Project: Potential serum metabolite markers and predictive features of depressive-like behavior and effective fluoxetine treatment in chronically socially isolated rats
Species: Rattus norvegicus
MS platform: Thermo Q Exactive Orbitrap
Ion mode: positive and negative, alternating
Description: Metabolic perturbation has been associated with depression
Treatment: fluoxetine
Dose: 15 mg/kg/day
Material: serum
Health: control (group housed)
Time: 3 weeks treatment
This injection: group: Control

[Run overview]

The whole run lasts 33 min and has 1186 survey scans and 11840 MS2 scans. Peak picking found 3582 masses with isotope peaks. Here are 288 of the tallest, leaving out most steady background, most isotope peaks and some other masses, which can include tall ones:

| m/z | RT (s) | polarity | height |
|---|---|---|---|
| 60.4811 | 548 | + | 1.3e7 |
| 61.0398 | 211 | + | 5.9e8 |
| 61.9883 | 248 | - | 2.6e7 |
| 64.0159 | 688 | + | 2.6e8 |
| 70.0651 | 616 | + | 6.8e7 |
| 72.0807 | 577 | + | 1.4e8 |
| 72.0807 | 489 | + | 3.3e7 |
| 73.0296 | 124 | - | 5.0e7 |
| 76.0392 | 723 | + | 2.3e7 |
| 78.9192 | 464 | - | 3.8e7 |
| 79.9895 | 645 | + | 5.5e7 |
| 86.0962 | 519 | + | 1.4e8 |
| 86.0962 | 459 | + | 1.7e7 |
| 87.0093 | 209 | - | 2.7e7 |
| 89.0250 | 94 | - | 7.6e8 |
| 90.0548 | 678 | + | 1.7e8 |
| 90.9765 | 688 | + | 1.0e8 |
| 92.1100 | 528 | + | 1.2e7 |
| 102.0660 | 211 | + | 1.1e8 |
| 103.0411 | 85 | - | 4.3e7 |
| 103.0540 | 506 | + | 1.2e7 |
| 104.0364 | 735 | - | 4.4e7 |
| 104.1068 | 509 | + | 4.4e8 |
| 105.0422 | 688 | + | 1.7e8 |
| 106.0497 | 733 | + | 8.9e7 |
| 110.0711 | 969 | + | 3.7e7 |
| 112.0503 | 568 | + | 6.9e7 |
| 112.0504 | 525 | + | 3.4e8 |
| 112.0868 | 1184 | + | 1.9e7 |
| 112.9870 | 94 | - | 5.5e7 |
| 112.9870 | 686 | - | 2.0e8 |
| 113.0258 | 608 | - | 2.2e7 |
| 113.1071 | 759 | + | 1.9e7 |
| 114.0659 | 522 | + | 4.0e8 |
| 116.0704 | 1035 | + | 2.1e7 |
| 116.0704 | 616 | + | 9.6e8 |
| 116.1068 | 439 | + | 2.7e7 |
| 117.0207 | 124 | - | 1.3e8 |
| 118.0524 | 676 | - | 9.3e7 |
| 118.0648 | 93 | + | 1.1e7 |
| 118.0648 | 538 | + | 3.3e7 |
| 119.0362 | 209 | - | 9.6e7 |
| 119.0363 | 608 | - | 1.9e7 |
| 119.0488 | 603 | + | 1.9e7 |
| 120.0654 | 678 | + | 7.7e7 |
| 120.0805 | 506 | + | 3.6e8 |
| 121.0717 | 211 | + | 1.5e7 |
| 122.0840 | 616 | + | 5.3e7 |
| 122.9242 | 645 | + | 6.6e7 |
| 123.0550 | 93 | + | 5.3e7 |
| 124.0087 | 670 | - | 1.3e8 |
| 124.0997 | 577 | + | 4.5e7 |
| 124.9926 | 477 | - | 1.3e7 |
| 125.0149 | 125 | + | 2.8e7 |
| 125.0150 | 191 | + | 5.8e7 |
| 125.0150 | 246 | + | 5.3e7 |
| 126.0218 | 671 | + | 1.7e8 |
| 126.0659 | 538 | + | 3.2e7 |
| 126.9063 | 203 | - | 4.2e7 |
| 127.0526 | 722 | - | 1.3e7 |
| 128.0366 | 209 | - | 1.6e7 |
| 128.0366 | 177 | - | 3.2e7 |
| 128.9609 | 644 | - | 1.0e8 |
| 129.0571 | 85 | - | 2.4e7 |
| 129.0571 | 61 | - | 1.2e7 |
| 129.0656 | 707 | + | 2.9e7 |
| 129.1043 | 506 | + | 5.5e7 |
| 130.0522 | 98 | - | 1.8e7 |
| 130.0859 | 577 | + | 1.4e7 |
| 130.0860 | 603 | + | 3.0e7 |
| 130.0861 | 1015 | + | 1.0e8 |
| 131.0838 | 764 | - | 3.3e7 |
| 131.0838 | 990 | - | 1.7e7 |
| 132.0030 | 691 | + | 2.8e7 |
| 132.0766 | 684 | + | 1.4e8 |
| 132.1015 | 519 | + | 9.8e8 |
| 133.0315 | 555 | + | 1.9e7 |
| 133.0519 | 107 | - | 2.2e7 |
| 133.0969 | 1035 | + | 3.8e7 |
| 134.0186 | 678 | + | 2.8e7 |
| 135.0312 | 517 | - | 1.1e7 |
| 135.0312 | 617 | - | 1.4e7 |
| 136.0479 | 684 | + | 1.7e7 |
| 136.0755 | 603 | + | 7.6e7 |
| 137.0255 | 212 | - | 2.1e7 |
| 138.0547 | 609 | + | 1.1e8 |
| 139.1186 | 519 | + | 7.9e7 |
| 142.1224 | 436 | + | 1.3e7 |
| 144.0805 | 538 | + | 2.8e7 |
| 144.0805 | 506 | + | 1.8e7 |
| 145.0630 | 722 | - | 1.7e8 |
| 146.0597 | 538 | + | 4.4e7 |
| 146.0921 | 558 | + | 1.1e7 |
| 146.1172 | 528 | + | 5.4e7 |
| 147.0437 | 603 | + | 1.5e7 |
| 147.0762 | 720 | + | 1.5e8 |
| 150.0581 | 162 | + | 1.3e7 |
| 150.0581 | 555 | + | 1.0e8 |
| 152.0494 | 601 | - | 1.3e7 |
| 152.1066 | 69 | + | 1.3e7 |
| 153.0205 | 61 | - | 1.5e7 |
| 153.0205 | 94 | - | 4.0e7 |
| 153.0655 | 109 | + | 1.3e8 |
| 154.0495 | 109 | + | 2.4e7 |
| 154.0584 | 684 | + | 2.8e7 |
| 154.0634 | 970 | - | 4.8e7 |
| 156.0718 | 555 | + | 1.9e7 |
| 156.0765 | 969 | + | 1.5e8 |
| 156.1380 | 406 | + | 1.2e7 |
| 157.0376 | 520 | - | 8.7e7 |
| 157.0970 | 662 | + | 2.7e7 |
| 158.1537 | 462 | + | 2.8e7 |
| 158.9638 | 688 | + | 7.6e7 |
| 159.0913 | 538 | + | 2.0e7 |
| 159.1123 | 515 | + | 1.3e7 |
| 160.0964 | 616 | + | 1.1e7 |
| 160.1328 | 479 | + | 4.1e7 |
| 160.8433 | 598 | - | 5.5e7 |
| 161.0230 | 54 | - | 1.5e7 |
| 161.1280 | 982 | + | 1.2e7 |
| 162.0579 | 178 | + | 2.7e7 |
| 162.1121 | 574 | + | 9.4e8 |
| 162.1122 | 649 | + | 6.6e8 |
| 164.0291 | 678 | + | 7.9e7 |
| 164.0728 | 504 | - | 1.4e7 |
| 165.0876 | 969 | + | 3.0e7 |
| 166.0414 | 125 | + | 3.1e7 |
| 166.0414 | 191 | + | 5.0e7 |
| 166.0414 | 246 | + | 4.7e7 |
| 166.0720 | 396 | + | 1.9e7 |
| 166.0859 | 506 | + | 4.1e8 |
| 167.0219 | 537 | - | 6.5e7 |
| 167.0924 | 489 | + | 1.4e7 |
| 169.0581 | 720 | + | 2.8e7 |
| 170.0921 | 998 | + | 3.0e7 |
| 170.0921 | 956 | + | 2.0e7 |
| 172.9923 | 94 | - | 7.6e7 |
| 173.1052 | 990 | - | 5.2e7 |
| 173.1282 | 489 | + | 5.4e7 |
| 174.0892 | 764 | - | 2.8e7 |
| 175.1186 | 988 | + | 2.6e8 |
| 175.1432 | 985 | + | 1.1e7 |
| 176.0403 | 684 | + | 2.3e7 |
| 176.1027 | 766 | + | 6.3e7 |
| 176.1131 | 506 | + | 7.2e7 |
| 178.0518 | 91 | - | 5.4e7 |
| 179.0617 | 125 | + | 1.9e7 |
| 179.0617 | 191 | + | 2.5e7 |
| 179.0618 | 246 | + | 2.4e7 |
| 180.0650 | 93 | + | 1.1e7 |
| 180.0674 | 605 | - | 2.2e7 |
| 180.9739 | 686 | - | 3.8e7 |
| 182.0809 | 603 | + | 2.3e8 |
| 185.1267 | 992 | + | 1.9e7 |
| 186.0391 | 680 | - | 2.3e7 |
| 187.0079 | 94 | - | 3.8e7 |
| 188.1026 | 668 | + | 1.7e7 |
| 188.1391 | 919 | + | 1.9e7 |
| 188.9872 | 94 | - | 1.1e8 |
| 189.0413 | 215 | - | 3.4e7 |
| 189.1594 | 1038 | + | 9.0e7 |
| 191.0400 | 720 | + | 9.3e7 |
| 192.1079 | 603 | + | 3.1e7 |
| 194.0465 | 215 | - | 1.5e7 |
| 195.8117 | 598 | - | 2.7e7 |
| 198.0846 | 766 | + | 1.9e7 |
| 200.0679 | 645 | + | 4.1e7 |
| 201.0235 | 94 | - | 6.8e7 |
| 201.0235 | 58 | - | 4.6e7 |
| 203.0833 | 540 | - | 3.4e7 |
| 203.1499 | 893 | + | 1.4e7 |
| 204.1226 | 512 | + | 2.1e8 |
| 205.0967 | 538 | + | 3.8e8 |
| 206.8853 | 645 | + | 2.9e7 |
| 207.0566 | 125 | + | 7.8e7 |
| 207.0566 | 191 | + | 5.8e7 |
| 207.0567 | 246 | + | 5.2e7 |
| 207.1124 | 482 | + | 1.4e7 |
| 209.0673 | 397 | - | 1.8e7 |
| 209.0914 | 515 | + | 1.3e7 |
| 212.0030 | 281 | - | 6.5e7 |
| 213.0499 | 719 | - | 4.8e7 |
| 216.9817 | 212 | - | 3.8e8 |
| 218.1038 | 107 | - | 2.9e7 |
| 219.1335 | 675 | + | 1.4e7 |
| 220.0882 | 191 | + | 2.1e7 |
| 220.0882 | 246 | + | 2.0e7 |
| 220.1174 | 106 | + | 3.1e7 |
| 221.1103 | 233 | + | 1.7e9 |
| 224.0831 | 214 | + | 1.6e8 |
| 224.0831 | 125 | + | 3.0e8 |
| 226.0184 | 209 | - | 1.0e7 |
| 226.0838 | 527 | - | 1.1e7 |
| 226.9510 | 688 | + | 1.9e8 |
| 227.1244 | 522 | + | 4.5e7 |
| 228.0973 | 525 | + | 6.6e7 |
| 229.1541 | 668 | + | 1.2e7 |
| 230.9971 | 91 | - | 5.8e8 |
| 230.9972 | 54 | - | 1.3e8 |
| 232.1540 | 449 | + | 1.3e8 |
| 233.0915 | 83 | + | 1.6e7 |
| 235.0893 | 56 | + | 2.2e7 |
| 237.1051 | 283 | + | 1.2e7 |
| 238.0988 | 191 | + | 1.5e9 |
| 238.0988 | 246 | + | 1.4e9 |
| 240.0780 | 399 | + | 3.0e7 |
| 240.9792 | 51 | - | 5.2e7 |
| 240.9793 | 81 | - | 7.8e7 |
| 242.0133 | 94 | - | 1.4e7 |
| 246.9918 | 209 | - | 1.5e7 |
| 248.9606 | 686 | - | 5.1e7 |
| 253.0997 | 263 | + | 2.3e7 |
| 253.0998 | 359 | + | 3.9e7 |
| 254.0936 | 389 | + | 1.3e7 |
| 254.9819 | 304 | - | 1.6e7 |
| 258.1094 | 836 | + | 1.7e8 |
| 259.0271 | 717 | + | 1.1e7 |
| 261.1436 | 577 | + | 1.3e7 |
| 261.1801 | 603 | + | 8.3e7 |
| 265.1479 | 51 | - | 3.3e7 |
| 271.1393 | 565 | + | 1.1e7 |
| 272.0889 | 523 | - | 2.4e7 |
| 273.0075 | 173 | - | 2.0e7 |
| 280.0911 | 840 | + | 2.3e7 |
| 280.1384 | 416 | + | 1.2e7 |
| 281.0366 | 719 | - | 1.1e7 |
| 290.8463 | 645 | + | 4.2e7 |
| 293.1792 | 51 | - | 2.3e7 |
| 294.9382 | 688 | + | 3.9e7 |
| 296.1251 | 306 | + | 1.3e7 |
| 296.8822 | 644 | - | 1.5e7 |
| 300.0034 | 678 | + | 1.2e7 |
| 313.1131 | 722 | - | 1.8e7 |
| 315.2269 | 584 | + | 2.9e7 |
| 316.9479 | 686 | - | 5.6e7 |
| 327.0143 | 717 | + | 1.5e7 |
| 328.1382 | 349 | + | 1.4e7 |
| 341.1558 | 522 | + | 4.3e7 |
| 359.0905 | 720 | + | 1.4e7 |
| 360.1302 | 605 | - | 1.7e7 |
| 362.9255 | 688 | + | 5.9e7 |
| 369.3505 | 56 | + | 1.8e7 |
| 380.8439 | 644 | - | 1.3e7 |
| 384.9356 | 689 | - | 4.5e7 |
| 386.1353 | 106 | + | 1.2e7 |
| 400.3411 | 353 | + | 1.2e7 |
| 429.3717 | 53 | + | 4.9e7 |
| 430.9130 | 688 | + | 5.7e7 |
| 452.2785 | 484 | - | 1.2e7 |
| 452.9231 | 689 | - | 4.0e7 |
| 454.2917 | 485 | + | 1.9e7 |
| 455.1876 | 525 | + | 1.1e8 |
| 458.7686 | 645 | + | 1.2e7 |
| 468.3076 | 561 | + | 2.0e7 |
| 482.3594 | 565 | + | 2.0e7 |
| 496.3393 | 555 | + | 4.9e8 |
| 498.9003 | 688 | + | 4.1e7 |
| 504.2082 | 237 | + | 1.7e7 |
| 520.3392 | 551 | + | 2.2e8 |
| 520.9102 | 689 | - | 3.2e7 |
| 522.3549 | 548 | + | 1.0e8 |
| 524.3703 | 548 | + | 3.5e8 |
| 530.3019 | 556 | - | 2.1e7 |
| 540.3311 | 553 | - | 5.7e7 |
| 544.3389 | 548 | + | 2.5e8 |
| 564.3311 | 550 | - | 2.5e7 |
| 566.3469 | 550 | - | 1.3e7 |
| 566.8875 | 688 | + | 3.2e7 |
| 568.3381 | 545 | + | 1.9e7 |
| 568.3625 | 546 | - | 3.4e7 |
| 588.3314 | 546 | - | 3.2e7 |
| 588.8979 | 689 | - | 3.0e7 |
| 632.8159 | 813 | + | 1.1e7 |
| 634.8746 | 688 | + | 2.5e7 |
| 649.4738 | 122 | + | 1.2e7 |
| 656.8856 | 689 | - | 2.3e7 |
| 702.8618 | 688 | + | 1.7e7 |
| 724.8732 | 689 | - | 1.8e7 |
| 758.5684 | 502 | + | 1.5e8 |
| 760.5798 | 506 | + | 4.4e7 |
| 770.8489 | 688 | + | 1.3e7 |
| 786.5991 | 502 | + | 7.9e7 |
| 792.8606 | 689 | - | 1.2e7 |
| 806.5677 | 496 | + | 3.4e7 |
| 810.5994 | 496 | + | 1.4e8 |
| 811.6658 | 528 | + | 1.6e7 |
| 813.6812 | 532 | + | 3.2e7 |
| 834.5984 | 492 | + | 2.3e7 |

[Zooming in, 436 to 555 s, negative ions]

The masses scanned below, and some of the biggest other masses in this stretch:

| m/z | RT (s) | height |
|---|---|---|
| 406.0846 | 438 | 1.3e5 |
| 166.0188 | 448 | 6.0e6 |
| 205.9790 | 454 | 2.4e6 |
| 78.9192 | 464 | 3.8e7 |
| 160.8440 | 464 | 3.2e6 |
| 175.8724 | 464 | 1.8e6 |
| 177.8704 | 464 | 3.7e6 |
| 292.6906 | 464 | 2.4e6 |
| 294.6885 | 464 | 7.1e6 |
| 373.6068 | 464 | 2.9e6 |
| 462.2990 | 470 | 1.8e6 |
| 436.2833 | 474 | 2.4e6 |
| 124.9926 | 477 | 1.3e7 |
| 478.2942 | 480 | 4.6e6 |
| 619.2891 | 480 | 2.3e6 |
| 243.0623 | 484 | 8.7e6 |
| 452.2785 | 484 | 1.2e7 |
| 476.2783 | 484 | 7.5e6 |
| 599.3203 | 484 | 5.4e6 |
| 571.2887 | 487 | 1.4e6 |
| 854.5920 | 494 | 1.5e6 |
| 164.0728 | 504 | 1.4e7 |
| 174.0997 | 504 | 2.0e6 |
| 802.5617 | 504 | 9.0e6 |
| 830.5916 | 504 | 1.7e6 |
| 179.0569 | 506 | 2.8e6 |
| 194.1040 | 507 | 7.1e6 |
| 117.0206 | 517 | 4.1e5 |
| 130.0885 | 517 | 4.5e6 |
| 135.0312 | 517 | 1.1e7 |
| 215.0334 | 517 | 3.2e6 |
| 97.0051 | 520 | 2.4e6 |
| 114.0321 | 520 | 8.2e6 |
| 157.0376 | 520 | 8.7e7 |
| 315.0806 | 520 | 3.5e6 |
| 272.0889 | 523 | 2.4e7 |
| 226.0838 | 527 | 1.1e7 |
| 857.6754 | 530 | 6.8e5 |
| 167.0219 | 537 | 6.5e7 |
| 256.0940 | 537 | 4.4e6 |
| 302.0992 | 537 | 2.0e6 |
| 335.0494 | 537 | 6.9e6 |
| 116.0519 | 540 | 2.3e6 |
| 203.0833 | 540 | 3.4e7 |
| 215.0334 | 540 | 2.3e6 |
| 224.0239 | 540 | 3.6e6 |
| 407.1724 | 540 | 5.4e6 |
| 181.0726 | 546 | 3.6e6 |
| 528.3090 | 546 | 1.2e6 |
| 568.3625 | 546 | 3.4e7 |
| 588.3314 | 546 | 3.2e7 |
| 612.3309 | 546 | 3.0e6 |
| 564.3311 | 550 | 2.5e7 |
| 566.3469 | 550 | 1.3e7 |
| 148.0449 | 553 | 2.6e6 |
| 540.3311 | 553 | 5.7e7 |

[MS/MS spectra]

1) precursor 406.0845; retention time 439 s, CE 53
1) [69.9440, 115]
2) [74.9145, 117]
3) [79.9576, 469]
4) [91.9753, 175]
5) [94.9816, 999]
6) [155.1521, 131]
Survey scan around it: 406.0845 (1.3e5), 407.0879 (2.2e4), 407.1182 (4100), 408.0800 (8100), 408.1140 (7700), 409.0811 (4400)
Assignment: Likely inorganic or metal-containing ion. Confidence 0.65.

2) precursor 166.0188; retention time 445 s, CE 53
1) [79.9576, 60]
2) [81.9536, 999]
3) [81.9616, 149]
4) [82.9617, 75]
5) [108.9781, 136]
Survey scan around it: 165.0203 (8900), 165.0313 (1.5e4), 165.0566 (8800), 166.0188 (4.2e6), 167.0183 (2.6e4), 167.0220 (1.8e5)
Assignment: Likely inorganic or metal-containing ion. Confidence 0.80.

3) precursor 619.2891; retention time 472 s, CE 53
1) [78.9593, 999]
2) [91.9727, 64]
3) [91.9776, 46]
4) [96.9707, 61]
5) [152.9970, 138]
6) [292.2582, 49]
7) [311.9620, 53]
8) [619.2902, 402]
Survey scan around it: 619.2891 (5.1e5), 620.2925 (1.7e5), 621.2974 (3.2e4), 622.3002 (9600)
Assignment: A weak lead: LPI 20:4, C29H49O12P, [M-H]-. Confidence 0.56.
Fragment ions:
78.9593: O3P-
96.9707: H2O4P-
152.9970: C3H6O5P-
619.2902: precursor

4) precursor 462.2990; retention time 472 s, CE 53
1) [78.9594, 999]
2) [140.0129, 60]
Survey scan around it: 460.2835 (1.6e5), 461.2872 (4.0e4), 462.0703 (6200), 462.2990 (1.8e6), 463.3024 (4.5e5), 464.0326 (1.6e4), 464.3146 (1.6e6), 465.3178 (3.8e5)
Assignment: Probably LPE O-18:2, C23H46NO6P, as [M-H]-. Confidence 0.79.
Fragment ions:
78.9594: O3P-
140.0129: C2H7NO4P-

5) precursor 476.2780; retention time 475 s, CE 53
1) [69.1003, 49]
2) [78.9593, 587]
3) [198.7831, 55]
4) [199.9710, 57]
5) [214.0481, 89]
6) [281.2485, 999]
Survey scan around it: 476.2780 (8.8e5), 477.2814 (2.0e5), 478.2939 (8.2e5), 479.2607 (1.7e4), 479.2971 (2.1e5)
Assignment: Probably LPE 18:2, C23H44NO7P, as [M-H]-. Confidence 0.83.
Fragment ions:
78.9593: O3P-
281.2485: C18H33O2- (loss of C5H10NO5P)

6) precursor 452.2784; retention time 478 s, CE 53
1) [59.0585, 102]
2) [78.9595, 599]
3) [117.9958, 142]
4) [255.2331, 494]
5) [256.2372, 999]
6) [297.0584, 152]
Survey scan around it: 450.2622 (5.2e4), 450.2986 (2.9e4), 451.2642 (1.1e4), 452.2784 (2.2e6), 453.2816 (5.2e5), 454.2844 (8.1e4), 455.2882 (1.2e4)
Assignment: The ion is C21H43NO7P-. A better scan would help confirm this.

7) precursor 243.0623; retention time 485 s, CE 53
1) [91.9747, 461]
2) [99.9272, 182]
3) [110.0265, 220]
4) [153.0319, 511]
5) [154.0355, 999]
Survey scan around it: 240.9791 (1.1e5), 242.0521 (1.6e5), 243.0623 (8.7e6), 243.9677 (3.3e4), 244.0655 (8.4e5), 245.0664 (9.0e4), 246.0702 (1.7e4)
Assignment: Likely Pseudouridine, O=c1[nH]cc(C2OC(CO)C(O)C2O)c(=O)[nH]1 (C9H12N2O6, [M-H]-). A better scan would help confirm this. Confidence 0.86.
Fragment ions:
153.0319: C6H5N2O3- (loss of C3H6O3)
154.0355: C3H8NO6- (loss of C6H3N)
Candidates for C9H12N2O6 [M-H]-, with the chance of each:
Pseudouridine, O=c1[nH]cc(C2OC(CO)C(O)C2O)c(=O)[nH]1 (0.86)
other (0.14)

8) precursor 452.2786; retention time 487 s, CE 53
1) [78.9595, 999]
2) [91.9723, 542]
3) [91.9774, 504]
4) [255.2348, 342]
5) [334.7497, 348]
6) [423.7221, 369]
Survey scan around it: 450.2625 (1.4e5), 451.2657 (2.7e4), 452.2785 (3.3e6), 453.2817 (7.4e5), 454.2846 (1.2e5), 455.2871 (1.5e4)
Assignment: The ion is C21H43NO7P-. A better scan would help confirm this. Some main peaks are unassigned, so the spectrum may be mixed.

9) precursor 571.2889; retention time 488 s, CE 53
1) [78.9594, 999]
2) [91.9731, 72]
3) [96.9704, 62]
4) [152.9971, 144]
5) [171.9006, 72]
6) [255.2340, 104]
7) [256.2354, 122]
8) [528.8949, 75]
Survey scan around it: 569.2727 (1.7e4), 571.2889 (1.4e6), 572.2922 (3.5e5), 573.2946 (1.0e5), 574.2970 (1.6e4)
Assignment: A weak lead: LPI 16:0, C25H49O12P, [M-H]-. Confidence 0.58.
Fragment ions:
78.9594: O3P-
96.9704: H2O4P-
152.9971: C3H6O5P-
255.2340: C16H31O2-

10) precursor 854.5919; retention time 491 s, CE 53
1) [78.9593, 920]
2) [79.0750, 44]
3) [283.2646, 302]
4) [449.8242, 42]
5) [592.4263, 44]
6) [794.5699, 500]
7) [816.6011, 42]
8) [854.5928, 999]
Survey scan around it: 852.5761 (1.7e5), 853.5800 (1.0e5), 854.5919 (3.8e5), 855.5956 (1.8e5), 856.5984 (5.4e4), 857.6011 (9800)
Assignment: Ion formula probably C47H85NO10P-. Confidence 0.77.
Fragment ions:
78.9593: O3P-
283.2646: C18H35O2-
854.5928: precursor

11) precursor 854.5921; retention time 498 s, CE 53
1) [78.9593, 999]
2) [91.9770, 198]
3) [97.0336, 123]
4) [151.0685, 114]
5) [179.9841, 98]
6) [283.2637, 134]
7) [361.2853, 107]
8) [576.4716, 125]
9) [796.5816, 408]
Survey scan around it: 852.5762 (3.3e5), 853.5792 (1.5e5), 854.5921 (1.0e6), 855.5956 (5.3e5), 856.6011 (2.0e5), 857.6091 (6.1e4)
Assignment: Ion formula probably C47H85NO10P-. A better scan would help confirm this. Confidence 0.71.
Fragment ions:
78.9593: O3P-

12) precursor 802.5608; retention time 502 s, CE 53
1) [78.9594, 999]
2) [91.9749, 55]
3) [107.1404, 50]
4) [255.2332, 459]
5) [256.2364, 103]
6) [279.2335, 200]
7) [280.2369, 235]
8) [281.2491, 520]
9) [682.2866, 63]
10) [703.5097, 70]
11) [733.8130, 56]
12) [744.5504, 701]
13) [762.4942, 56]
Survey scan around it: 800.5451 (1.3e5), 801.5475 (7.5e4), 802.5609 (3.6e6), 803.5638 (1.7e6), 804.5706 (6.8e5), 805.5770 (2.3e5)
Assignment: Ion C43H81NO10P-, likely [M+HCOO]- of C42H80NO8P; structure open. A better scan would help confirm this. Confidence 0.82.
Fragment ions:
78.9594: O3P-
255.2332: C16H31O2-
279.2335: C18H31O2-
281.2491: C18H33O2-
703.5097: C42H72O6P-

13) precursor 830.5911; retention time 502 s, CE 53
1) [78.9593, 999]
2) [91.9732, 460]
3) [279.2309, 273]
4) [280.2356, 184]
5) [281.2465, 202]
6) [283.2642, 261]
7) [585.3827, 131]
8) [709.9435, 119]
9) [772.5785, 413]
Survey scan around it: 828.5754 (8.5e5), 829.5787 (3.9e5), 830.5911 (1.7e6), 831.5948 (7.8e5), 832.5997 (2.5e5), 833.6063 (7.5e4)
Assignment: The ion is C45H85NO10P-. A better scan would help confirm this.

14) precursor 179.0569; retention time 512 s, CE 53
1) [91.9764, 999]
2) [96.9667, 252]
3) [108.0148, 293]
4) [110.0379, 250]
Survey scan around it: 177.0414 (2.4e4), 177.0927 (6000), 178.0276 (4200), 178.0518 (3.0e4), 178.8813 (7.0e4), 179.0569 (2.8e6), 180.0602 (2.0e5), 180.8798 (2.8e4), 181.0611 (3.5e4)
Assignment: Ion formula probably C7H7N4O2-. A better scan would help confirm this. Some main peaks are unassigned, so the spectrum may be mixed.

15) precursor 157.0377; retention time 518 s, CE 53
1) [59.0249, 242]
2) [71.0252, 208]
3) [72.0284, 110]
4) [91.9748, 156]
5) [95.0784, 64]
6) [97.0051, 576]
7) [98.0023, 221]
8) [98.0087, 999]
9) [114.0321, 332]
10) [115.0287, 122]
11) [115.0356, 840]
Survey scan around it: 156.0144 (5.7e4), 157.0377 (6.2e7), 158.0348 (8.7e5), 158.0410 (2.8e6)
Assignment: Ion C4H5N4O3-, likely [M-H]- of C4H6N4O3; structure open. Some main peaks are unassigned, so the spectrum may be mixed.

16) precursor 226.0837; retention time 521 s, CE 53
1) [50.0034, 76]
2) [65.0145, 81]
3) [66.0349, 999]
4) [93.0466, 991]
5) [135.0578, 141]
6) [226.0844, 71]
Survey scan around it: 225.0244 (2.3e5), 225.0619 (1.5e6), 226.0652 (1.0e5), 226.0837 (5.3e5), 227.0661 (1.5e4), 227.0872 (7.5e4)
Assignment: Likely Deoxycytidine, N=c1ccn(C2CC(O)C(CO)O2)c(O)n1 (C9H13N3O4, [M-H]-). Confidence 0.89. Class: Pyrimidine nucleosides.
Fragment ions:
50.0034: C3N- (loss of C6H12N2O4)
65.0145: C3HN2- (loss of C6H11NO4)
66.0349: C4H4N- (loss of C5H8N2O4)
93.0466: C5H5N2- (loss of C4H7NO4)
226.0844: precursor
Candidates for C9H13N3O4 [M-H]-, with the chance of each:
Deoxycytidine, N=c1ccn(C2CC(O)C(CO)O2)c(O)n1 (0.89)
other (0.11)

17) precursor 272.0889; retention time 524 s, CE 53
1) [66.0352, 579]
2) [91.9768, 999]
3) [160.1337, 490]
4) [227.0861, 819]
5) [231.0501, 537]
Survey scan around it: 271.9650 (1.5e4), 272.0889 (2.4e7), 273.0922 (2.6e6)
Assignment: Ion formula probably C10H14N3O6-. A better scan would help confirm this. Some main peaks are unassigned, so the spectrum may be mixed.

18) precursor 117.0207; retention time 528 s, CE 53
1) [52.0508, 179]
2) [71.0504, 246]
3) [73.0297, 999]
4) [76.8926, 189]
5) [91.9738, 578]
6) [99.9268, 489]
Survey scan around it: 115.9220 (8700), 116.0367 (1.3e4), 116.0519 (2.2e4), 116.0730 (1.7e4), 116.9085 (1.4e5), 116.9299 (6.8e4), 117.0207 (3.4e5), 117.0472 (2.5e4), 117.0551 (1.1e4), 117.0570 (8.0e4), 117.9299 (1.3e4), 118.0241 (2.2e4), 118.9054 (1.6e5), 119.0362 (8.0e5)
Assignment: No annotation.

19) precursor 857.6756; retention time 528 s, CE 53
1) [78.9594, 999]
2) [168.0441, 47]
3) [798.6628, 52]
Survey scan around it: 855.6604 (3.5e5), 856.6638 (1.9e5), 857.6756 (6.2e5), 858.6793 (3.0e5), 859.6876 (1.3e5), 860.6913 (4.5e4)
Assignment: A weak lead: SM 42:2;O2, C47H93N2O6P, [M+HCOO]-. Confidence 0.56.
Fragment ions:
78.9594: O3P-
168.0441: C4H11NO4P-

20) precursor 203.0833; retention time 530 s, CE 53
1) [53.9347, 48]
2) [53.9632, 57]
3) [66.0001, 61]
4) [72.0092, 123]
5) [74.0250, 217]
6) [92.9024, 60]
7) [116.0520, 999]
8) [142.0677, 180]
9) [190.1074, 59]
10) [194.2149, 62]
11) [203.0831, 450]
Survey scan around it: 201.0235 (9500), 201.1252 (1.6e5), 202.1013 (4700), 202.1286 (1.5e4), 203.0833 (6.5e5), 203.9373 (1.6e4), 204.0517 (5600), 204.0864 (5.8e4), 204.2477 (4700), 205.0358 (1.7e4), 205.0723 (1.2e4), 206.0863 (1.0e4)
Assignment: Unassigned.

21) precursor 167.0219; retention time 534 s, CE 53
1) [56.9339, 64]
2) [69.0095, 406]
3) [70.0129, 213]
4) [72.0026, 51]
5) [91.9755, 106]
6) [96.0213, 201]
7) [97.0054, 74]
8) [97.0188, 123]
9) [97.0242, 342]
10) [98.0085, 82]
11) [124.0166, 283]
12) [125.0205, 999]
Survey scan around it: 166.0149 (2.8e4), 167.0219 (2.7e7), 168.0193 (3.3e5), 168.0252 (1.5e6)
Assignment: Ion formula probably C5H3N4O3-. Some main peaks are unassigned, so the spectrum may be mixed.

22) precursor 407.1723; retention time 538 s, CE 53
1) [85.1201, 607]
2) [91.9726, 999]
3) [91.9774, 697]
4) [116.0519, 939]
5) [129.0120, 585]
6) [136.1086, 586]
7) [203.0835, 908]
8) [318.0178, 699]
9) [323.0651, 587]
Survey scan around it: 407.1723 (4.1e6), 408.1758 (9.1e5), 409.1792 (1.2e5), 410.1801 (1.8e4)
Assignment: The ion is C22H23N4O4-. Another ion of the same compound would help confirm this. Some main peaks are unassigned, so the spectrum may be mixed.

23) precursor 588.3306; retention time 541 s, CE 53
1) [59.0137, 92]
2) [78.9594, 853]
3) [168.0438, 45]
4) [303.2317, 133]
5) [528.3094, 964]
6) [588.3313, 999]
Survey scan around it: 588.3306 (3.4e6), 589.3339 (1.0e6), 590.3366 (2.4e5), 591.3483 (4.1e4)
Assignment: Ion formula probably C29H51NO9P-.

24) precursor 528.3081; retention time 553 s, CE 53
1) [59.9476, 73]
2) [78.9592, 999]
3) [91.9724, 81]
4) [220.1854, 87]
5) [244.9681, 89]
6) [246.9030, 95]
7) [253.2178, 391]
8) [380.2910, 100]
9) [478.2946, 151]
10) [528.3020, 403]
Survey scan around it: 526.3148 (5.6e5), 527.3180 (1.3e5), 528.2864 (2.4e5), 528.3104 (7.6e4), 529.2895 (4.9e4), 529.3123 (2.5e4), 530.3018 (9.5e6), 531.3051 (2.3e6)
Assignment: Ion formula probably C27H47NO7P-. A better scan would help confirm this. Confidence 0.71. The spectrum may be mixed.
Fragment ions:
78.9592: O3P-
253.2178: C16H29O2-
478.2946: C23H45NO7P- (loss of C4H2)

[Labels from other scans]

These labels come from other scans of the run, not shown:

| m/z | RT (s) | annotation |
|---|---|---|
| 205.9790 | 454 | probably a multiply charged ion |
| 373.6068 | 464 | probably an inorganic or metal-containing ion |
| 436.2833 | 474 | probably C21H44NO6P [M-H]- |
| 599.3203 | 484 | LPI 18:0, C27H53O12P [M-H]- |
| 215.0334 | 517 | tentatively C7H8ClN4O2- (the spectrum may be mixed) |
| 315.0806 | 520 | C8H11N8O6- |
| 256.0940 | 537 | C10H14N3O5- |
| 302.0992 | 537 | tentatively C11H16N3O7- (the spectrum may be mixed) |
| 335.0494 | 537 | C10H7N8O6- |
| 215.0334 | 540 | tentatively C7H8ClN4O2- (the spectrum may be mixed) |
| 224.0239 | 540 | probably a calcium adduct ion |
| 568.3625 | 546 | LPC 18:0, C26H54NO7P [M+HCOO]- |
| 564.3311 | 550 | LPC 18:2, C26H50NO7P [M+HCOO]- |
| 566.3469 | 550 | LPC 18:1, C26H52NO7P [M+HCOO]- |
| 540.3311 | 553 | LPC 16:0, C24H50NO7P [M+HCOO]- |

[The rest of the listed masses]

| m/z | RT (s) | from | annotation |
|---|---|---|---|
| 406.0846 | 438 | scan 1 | probably an inorganic or metal-containing ion |
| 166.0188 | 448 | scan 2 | probably an inorganic or metal-containing ion |
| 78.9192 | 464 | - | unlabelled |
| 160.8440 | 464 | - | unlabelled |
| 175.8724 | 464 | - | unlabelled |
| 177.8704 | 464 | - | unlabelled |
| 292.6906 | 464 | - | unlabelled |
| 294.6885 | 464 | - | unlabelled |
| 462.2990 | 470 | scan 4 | likely LPE O-18:2, C23H46NO6P [M-H]- |
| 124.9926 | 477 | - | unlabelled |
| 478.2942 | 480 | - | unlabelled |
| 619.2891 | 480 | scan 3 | tentatively LPI 20:4, C29H49O12P [M-H]- |
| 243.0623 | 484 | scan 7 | likely Pseudouridine, C9H12N2O6 [M-H]- |
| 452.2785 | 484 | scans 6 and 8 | probably C21H43NO7P- |
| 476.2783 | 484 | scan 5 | likely LPE 18:2, C23H44NO7P [M-H]- |
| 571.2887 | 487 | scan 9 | tentatively LPI 16:0, C25H49O12P [M-H]- |
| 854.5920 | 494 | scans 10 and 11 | tentatively C47H85NO10P- |
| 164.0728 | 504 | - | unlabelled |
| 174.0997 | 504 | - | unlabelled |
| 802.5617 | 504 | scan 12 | probably C42H80NO8P [M+HCOO]- |
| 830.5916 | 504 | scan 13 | probably C45H85NO10P- |
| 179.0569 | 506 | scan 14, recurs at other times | tentatively C7H7N4O2- (the spectrum may be mixed) (perhaps background, or a peak's tail) |
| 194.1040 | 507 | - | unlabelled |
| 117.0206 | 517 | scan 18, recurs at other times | unlabelled (perhaps background, or a peak's tail) |
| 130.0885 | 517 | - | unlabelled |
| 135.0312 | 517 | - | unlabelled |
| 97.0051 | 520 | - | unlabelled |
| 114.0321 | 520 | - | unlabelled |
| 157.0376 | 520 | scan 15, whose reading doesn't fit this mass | unlabelled |
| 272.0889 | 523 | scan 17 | tentatively C10H14N3O6- (the spectrum may be mixed) |
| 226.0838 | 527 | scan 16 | likely Deoxycytidine, C9H13N3O4 [M-H]- |
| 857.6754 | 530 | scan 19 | tentatively SM 42:2;O2, C47H93N2O6P [M+HCOO]- |
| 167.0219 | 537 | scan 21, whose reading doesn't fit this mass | unlabelled |
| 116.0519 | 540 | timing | probably an in-source fragment of the molecule that gives 407.1724 (C22H23N4O4-) |
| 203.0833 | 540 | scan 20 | unlabelled |
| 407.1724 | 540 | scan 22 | probably C22H23N4O4- (the spectrum may be mixed) |
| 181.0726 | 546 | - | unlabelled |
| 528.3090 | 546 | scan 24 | tentatively C27H47NO7P- (the spectrum may be mixed) |
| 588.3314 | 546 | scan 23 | tentatively C29H51NO9P- |
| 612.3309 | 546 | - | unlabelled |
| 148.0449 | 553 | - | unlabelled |